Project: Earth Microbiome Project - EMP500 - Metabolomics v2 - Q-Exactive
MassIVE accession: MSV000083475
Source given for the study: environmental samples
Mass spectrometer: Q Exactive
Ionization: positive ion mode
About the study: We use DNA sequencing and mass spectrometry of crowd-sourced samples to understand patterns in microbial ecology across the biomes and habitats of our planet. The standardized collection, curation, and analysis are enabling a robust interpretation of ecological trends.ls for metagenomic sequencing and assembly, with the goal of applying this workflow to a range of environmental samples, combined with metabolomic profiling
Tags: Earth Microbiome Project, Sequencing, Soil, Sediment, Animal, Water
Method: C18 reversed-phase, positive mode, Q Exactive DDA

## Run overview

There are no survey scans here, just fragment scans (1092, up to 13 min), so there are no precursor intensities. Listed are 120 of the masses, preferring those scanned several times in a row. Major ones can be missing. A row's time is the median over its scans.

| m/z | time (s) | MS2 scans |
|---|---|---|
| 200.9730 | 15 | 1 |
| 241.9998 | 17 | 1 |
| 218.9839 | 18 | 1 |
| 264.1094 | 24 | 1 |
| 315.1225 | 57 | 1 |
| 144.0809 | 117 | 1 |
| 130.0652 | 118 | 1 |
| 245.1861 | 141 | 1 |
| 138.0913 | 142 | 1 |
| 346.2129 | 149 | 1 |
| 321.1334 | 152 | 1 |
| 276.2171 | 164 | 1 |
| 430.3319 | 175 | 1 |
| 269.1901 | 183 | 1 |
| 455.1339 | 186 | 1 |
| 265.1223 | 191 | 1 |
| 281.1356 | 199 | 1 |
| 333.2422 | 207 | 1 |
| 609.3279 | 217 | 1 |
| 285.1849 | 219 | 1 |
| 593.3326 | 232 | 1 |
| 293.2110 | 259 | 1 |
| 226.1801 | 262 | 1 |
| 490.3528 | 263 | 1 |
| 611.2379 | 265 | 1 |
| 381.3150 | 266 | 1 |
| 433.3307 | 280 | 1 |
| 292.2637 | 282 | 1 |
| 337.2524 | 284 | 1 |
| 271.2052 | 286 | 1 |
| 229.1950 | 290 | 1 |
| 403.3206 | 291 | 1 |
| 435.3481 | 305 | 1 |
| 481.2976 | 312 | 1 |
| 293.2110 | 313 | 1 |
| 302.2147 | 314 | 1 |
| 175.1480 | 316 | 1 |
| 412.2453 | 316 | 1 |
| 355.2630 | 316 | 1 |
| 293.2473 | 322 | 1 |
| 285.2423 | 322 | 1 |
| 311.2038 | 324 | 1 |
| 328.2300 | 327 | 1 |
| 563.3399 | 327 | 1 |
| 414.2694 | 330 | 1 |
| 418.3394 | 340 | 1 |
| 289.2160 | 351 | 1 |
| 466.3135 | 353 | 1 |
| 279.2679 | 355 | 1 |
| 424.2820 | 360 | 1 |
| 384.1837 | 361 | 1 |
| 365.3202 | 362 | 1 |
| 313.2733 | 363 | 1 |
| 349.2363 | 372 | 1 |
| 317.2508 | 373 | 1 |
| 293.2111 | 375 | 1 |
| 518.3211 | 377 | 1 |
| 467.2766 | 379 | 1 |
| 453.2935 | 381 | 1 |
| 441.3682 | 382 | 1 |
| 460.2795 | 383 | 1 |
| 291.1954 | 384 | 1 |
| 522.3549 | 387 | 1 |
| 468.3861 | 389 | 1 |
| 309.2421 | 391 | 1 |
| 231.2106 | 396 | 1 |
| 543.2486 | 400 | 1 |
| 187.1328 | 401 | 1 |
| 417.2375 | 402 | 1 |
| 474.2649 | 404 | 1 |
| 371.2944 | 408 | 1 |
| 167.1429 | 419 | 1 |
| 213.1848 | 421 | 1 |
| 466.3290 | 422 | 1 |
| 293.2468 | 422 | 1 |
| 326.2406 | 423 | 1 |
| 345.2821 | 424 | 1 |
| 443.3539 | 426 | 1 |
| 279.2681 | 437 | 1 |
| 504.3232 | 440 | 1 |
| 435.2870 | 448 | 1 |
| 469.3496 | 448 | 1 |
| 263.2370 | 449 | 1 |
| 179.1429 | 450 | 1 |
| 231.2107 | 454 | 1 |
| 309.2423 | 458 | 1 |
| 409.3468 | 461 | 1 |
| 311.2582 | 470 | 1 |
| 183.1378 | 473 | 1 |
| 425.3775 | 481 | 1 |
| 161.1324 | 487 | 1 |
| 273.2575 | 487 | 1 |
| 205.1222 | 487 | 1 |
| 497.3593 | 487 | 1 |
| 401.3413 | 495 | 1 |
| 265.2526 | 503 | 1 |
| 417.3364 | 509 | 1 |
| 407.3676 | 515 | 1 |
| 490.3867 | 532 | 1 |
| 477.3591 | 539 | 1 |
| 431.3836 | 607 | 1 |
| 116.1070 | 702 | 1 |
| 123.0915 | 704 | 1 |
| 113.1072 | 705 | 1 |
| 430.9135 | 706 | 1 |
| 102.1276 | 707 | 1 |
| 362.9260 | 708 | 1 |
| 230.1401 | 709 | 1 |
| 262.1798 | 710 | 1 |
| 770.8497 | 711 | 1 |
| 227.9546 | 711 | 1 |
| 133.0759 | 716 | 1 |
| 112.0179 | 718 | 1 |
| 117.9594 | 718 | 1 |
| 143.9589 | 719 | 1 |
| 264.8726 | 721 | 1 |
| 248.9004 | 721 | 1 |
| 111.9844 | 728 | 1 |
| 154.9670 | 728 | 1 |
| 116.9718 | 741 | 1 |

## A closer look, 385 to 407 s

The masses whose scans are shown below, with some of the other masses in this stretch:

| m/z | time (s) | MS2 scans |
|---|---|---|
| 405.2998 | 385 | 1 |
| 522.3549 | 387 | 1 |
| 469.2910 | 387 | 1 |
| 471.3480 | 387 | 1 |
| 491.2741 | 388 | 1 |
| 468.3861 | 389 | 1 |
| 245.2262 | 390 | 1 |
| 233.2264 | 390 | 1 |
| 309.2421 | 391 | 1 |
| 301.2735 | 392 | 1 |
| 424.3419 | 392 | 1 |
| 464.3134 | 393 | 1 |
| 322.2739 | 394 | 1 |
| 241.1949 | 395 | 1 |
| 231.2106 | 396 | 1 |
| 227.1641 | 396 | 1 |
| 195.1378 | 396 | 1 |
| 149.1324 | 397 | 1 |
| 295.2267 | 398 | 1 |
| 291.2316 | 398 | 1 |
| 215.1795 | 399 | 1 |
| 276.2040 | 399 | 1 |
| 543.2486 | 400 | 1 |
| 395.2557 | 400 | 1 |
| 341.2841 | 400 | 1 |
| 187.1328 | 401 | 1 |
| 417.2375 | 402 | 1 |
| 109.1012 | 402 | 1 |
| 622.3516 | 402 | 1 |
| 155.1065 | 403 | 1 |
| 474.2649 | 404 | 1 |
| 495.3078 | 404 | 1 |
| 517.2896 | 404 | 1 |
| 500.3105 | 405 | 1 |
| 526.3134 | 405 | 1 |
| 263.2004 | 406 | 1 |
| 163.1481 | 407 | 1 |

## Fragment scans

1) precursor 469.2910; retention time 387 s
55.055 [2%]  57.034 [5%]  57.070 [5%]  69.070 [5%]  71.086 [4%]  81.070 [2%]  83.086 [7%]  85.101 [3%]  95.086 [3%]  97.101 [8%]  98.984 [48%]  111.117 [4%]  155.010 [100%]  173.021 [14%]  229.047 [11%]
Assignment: [M+H]+ of LPG O-16:1, C22H45O8P.
Peaks:
- 57.034: C3H5O+
- 57.070: C4H9+
- 69.070: C5H9+
- 71.086: C5H11+
- 83.086: C6H11+
- 97.101: C7H13+
- 98.984: H4O4P+
- 155.010: C3H8O5P+
- 173.021: C3H10O6P+
- 229.047: C6H14O7P+

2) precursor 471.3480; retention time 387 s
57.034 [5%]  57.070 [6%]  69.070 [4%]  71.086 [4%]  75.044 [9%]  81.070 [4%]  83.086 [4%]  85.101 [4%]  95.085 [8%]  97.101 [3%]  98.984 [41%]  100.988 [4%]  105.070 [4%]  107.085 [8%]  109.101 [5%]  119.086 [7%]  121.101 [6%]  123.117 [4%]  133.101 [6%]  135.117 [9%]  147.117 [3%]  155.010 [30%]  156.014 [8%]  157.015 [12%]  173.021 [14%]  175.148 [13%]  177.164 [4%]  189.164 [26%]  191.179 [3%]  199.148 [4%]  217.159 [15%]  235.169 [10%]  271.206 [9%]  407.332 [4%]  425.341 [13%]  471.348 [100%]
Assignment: Ion formula C30H47O4+; adduct and structure open.
Peaks:
- 57.034: C3H5O+
- 57.070: C4H9+
- 69.070: C5H9+
- 71.086: C5H11+
- 75.044: C3H7O2+
- 81.070: C6H9+
- 83.086: C6H11+
- 85.101: C6H13+
- 95.085: C7H11+
- 97.101: C7H13+
- 105.070: C8H9+
- 107.085: C8H11+
- 109.101: C8H13+
- 119.086: C9H11+
- 123.117: C9H15+
- 133.101: C10H13+
- 147.117: C11H15+
- 175.148: C13H19+
- 177.164: C13H21+
- 189.164: C14H21+
- 191.179: C14H23+
- 199.148: C15H19+
- 217.159: C15H21O+
- 235.169: C15H23O2+
- 271.206: C19H27O+
- 425.341: C29H45O2+
- 471.348: precursor

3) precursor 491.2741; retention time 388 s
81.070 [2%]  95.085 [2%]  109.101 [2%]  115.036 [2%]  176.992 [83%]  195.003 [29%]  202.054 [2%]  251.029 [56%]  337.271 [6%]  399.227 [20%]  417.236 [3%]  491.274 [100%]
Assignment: Appears at about the same time as scan 1, and together they fit one molecule, C22H45O8P, as [M+H]+ there and [M+Na]+ here. Probably LPG O-16:1, C22H45O8P, as [M+Na]+.
Peaks:
- 176.992: C3H7NaO5P+
- 195.003: C3H9NaO6P+
- 251.029: C6H13NaO7P+
- 337.271: C19H38NaO3+
- 399.227: C19H37NaO5P+
- 491.274: precursor

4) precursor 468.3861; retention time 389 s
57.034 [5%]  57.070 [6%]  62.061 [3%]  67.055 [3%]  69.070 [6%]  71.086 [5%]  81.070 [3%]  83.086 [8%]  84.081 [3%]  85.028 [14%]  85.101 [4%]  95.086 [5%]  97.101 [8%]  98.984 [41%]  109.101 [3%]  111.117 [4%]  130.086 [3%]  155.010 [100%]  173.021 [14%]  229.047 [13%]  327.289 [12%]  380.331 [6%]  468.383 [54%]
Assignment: Small ions: 97.101 C7H13+, 85.028 C4H5O2+, 83.086 C6H11+, 69.070 C5H9+, 57.034 C3H5O+.

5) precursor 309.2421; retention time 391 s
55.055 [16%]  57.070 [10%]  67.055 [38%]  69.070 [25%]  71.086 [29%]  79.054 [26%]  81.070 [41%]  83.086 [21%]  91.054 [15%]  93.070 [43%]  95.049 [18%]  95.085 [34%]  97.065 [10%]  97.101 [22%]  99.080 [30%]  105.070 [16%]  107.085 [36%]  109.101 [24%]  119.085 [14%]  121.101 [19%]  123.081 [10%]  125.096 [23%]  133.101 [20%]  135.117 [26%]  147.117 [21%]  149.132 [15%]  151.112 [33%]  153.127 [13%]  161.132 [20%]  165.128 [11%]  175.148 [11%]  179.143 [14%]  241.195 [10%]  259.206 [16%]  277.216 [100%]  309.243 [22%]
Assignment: A weak lead: FA 18:3;O methyl ester, C19H32O3, [M+H]+.
Peaks:
- 55.055: C4H7+
- 57.070: C4H9+
- 67.055: C5H7+
- 69.070: C5H9+
- 71.086: C5H11+
- 79.054: C6H7+
- 81.070: C6H9+
- 83.086: C6H11+
- 91.054: C7H7+
- 93.070: C7H9+
- 95.049: C6H7O+
- 95.085: C7H11+
- 97.065: C6H9O+
- 97.101: C7H13+
- 99.080: C6H11O+
- 105.070: C8H9+
- 107.085: C8H11+
- 109.101: C8H13+
- 119.085: C9H11+
- 123.081: C8H11O+
- 125.096: C8H13O+
- 133.101: C10H13+
- 147.117: C11H15+
- 149.132: C11H17+
- 151.112: C10H15O+
- 153.127: C10H17O+
- 161.132: C12H17+
- 165.128: C11H17O+
- 175.148: C13H19+
- 179.143: C12H19O+
- 241.195: C18H25+
- 259.206: C18H27O+
- 277.216: C18H29O2+
- 309.243: precursor

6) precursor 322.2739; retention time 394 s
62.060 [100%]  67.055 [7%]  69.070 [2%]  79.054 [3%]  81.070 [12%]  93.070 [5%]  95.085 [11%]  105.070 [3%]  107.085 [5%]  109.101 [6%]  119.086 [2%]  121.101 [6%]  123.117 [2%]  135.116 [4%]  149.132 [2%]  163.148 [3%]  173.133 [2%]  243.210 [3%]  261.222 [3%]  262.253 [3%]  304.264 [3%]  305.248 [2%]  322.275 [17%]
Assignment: A weak lead: NAE 18:3, C20H35NO2, [M+H]+.
Peaks:
- 62.060: C2H8NO+
- 67.055: C5H7+
- 81.070: C6H9+
- 93.070: C7H9+
- 95.085: C7H11+
- 107.085: C8H11+
- 109.101: C8H13+
- 322.275: precursor

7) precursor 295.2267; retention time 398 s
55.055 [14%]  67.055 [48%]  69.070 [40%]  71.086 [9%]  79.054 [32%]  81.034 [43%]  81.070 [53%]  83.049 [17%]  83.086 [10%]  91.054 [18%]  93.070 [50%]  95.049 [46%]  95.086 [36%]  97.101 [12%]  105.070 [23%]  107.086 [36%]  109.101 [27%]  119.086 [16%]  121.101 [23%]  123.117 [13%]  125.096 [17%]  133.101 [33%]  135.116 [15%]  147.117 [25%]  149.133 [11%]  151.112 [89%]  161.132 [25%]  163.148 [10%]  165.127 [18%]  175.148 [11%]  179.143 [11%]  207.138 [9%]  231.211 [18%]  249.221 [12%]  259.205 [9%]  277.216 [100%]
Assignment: A weak lead: FA 18:3;O, C18H30O3, [M+H]+.
Peaks:
- 55.055: C4H7+
- 67.055: C5H7+
- 69.070: C5H9+
- 71.086: C5H11+
- 79.054: C6H7+
- 81.034: C5H5O+
- 81.070: C6H9+
- 83.049: C5H7O+
- 83.086: C6H11+
- 91.054: C7H7+
- 93.070: C7H9+
- 95.049: C6H7O+
- 95.086: C7H11+
- 97.101: C7H13+
- 105.070: C8H9+
- 107.086: C8H11+
- 109.101: C8H13+
- 119.086: C9H11+
- 123.117: C9H15+
- 125.096: C8H13O+
- 133.101: C10H13+
- 147.117: C11H15+
- 149.133: C11H17+
- 151.112: C10H15O+
- 161.132: C12H17+
- 163.148: C12H19+
- 165.127: C11H17O+
- 175.148: C13H19+
- 179.143: C12H19O+
- 207.138: C13H19O2+
- 231.211: C17H27+
- 249.221: C17H29O+
- 259.205: C18H27O+
- 277.216: C18H29O2+

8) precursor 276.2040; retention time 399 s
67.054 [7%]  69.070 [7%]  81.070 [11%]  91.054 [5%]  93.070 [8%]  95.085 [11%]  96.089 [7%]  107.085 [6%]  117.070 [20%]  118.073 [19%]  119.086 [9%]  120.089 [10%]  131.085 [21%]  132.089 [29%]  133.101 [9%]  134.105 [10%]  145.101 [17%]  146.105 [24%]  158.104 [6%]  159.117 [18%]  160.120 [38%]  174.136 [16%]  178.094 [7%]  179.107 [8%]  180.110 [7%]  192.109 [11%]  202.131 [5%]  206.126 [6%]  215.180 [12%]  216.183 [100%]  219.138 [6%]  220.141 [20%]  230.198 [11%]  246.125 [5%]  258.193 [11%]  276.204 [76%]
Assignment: Tentative composition C18H27O2+. What was isolated is the M+1 isotope of that ion.

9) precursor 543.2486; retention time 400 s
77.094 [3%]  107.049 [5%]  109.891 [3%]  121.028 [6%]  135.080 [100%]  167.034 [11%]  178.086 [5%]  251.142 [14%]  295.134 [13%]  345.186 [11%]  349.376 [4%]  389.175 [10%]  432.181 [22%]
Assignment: Ion C32H35N2O6+, likely [M+NH4]+ of C32H31NO6; structure open.
Candidates for C32H31NO6 [M+NH4]+, with the chance of each:
- 17% CC(C)(c1ccc(O)cc1)c1ccc(OC(=O)Oc2ccc(C(C)(C)c3ccc(OC(N)=O)cc3)cc2)cc1 (in silico)
- 83% not listed
Peaks:
- 107.049: C7H7O+
- 121.028: C7H5O2+
- 135.080: C9H11O+
- 167.034: C8H7O4+
- 178.086: C10H12NO2+
- 251.142: C18H19O+
- 295.134: C19H19O3+
- 345.186: C24H25O2+
- 389.175: C25H25O4+
- 432.181: C26H26NO5+

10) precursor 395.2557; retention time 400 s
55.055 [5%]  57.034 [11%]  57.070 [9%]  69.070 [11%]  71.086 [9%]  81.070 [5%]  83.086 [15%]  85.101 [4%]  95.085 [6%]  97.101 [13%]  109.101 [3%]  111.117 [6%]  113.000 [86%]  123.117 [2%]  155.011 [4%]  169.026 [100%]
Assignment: A weak lead: LPA O-16:1, C19H39O6P, [M+H]+. A better scan would help confirm this.
Peaks:
- 55.055: C4H7+
- 57.034: C3H5O+
- 57.070: C4H9+
- 69.070: C5H9+
- 71.086: C5H11+
- 81.070: C6H9+
- 83.086: C6H11+
- 85.101: C6H13+
- 95.085: C7H11+
- 97.101: C7H13+
- 111.117: C8H15+
- 113.000: CH6O4P+
- 169.026: C4H10O5P+

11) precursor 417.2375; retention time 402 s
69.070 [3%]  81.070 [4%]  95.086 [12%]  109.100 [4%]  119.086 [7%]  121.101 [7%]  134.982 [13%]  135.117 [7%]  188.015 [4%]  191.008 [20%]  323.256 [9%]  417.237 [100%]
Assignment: Appears at about the same time as scan 10, and together they fit one molecule, C19H39O6P, as [M+H]+ there and [M+Na]+ here. So this ion is probably C19H39NaO6P+.
Peaks:
- 69.070: C5H9+
- 81.070: C6H9+
- 95.086: C7H11+
- 109.100: C8H13+
- 119.086: C9H11+
- 134.982: CH5NaO4P+
- 191.008: C4H9NaO5P+
- 323.256: C18H36NaO3+
- 417.237: precursor

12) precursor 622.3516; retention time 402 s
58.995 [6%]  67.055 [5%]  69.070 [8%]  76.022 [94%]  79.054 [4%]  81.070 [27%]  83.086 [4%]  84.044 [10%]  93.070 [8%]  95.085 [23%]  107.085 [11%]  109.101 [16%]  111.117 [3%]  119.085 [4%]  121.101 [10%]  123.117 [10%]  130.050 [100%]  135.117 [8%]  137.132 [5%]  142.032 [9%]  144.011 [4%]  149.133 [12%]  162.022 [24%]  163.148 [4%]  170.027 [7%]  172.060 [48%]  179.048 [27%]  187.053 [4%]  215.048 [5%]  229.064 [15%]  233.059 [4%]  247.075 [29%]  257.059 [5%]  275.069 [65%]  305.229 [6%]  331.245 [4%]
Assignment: Ion C32H52N3O7S+, likely [M+H]+ of C32H51N3O7S; structure open.
Candidates for C32H51N3O7S [M+H]+, with the chance of each:
- 8% CC(=O)NC(CCC(=O)NC(CS)C(=O)NCC(=O)OCC=C(C)CCC=C(C)CCC=C(C)CCC=C(C)C)C(=O)O (in silico)
- 3% CC(=O)NC(CCC(=O)NC(CSCC=C(C)CCC=C(C)CCC=C(C)CCC=C(C)C)C(=O)NCC(=O)O)C(=O)O (in silico)
- 89% not listed
Peaks:
- 58.995: C2H3S+
- 67.055: C5H7+
- 69.070: C5H9+
- 76.022: C2H6NS+
- 81.070: C6H9+
- 84.044: C4H6NO+
- 93.070: C7H9+
- 95.085: C7H11+
- 107.085: C8H11+
- 109.101: C8H13+
- 123.117: C9H15+
- 130.050: C5H8NO3+
- 137.132: C10H17+
- 142.032: C6H8NOS+
- 149.133: C11H17+
- 162.022: C5H8NO3S+
- 163.148: C12H19+
- 170.027: C7H8NO2S+
- 172.060: C7H10NO4+
- 305.229: C20H33S+

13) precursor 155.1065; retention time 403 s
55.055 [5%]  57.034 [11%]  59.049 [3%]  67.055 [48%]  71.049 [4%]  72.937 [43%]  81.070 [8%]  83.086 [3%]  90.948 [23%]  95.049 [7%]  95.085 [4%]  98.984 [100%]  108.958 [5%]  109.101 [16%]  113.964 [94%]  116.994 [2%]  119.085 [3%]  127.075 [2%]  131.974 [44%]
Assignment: Ion C9H15O2+, likely [M+H]+ of C9H14O2; structure open. Much of the strong signal is not assigned to this ion.

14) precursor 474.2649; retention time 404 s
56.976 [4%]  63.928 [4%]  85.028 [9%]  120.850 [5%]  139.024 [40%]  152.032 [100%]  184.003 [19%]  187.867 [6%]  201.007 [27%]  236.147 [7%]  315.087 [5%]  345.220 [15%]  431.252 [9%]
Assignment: Ion C25H41NNaO4S+, likely [M+Na]+ of C25H41NO4S; structure open. Class: Prenol lipids.
Candidates for C25H41NO4S [M+Na]+, with the chance of each:
- 48% CC(=O)NC(CS(=O)CC=C(C)CCC=C(C)CCC=C(C)CCC=C(C)C)C(=O)O
- 52% not listed
Peaks:
- 56.976: H2NaS+
- 85.028: C4H5O2+
- 152.032: C5H7NNaO3+
- 236.147: C14H22NS+

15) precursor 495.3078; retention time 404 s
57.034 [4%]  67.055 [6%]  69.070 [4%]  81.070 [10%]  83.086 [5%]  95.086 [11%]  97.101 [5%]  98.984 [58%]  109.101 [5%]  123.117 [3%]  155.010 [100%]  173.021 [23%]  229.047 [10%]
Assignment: Ion C24H48O8P+, likely [M+H]+ of C24H47O8P; structure open. Class: Glycerophospholipids.
Peaks:
- 67.055: C5H7+
- 69.070: C5H9+
- 81.070: C6H9+
- 83.086: C6H11+
- 95.086: C7H11+
- 97.101: C7H13+
- 98.984: H4O4P+
- 109.101: C8H13+
- 155.010: C3H8O5P+
- 173.021: C3H10O6P+
- 229.047: C6H14O7P+

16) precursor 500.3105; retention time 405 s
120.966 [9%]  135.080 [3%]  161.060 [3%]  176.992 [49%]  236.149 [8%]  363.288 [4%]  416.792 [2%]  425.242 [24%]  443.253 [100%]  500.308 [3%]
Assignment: Probably LPE O-19:2, C24H48NO6P, as [M+Na]+. This ion alone may not settle the call.
Peaks:
- 176.992: C3H7NaO5P+
- 425.242: C21H39NaO5P+
- 443.253: C21H41NaO6P+
- 500.308: precursor

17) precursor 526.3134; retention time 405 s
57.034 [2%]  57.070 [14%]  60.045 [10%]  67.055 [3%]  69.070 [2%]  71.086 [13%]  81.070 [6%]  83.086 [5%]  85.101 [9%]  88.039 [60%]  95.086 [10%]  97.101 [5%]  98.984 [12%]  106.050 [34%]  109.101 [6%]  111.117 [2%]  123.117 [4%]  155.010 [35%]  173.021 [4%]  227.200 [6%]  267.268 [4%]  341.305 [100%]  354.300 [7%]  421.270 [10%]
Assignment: A weak lead: LPS 18:0, C24H48NO9P, [M+H]+.
Peaks:
- 57.070: C4H9+
- 60.045: C2H6NO+
- 71.086: C5H11+
- 81.070: C6H9+
- 83.086: C6H11+
- 85.101: C6H13+
- 88.039: C3H6NO2+
- 95.086: C7H11+
- 97.101: C7H13+
- 98.984: H4O4P+
- 106.050: C3H8NO3+
- 109.101: C8H13+
- 155.010: C3H8O5P+
- 173.021: C3H10O6P+
- 227.200: C14H27O2+
- 267.268: C18H35O+
- 341.305: C21H41O3+
- 354.300: C21H40NO3+

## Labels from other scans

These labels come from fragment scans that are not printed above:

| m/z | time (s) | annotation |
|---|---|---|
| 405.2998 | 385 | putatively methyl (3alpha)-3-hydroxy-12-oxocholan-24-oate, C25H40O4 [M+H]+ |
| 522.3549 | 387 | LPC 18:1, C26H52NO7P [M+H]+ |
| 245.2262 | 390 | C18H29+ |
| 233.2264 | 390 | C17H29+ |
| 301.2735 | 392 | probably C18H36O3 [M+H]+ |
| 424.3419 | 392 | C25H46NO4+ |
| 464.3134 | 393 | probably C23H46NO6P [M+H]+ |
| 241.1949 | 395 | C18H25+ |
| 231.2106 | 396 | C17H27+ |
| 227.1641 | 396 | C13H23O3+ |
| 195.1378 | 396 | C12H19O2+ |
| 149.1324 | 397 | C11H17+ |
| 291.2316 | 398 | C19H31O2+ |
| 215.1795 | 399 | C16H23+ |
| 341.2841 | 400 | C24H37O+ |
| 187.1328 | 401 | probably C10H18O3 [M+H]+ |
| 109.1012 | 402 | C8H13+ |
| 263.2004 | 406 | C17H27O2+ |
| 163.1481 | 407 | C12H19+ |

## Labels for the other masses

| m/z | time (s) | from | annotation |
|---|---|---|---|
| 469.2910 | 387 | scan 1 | LPG O-16:1, C22H45O8P [M+H]+ |
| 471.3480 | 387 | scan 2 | C30H47O4+ |
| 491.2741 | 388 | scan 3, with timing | probably [M+Na]+ of the molecule that gives 469.2910 (LPG O-16:1) |
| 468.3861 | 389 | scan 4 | unknown |
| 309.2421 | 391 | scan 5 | tentatively FA 18:3;O methyl ester, C19H32O3 [M+H]+ |
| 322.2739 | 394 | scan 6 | tentatively NAE 18:3, C20H35NO2 [M+H]+ |
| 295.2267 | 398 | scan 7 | tentatively FA 18:3;O, C18H30O3 [M+H]+ |
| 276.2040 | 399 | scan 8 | perhaps an isotope peak of C18H27O2+ |
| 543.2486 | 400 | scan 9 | probably C32H31NO6 [M+NH4]+ |
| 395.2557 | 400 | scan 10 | tentatively LPA O-16:1, C19H39O6P [M+H]+ |
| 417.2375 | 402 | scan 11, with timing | probably [M+Na]+ of the molecule that gives 395.2557 (tentatively LPA O-16:1) |
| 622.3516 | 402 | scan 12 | probably C32H51N3O7S [M+H]+ |
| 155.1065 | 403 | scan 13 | probably C9H14O2 [M+H]+ (the spectrum may be mixed) |
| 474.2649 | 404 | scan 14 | probably C25H41NO4S [M+Na]+ |
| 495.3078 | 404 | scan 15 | probably C24H47O8P [M+H]+ |
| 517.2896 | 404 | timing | probably [M+Na]+ of the molecule that gives 495.3078 (C24H47O8P) |
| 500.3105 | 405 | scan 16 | likely LPE O-19:2, C24H48NO6P [M+Na]+ |
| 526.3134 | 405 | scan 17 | tentatively LPS 18:0, C24H48NO9P [M+H]+ |

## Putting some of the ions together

- At 387 s, 2 masses probably come from one molecule, LPG O-16:1 (C22H45O8P): 469.2910 [M+H]+ and 491.2741 [M+Na]+.
- At 400 s, 2 masses probably come from one molecule, tentatively LPA O-16:1 (C19H39O6P): 395.2557 [M+H]+ and 417.2375 [M+Na]+.
- At 404 s, 2 masses probably come from one molecule, C24H47O8P: 495.3078 [M+H]+ and 517.2896 [M+Na]+.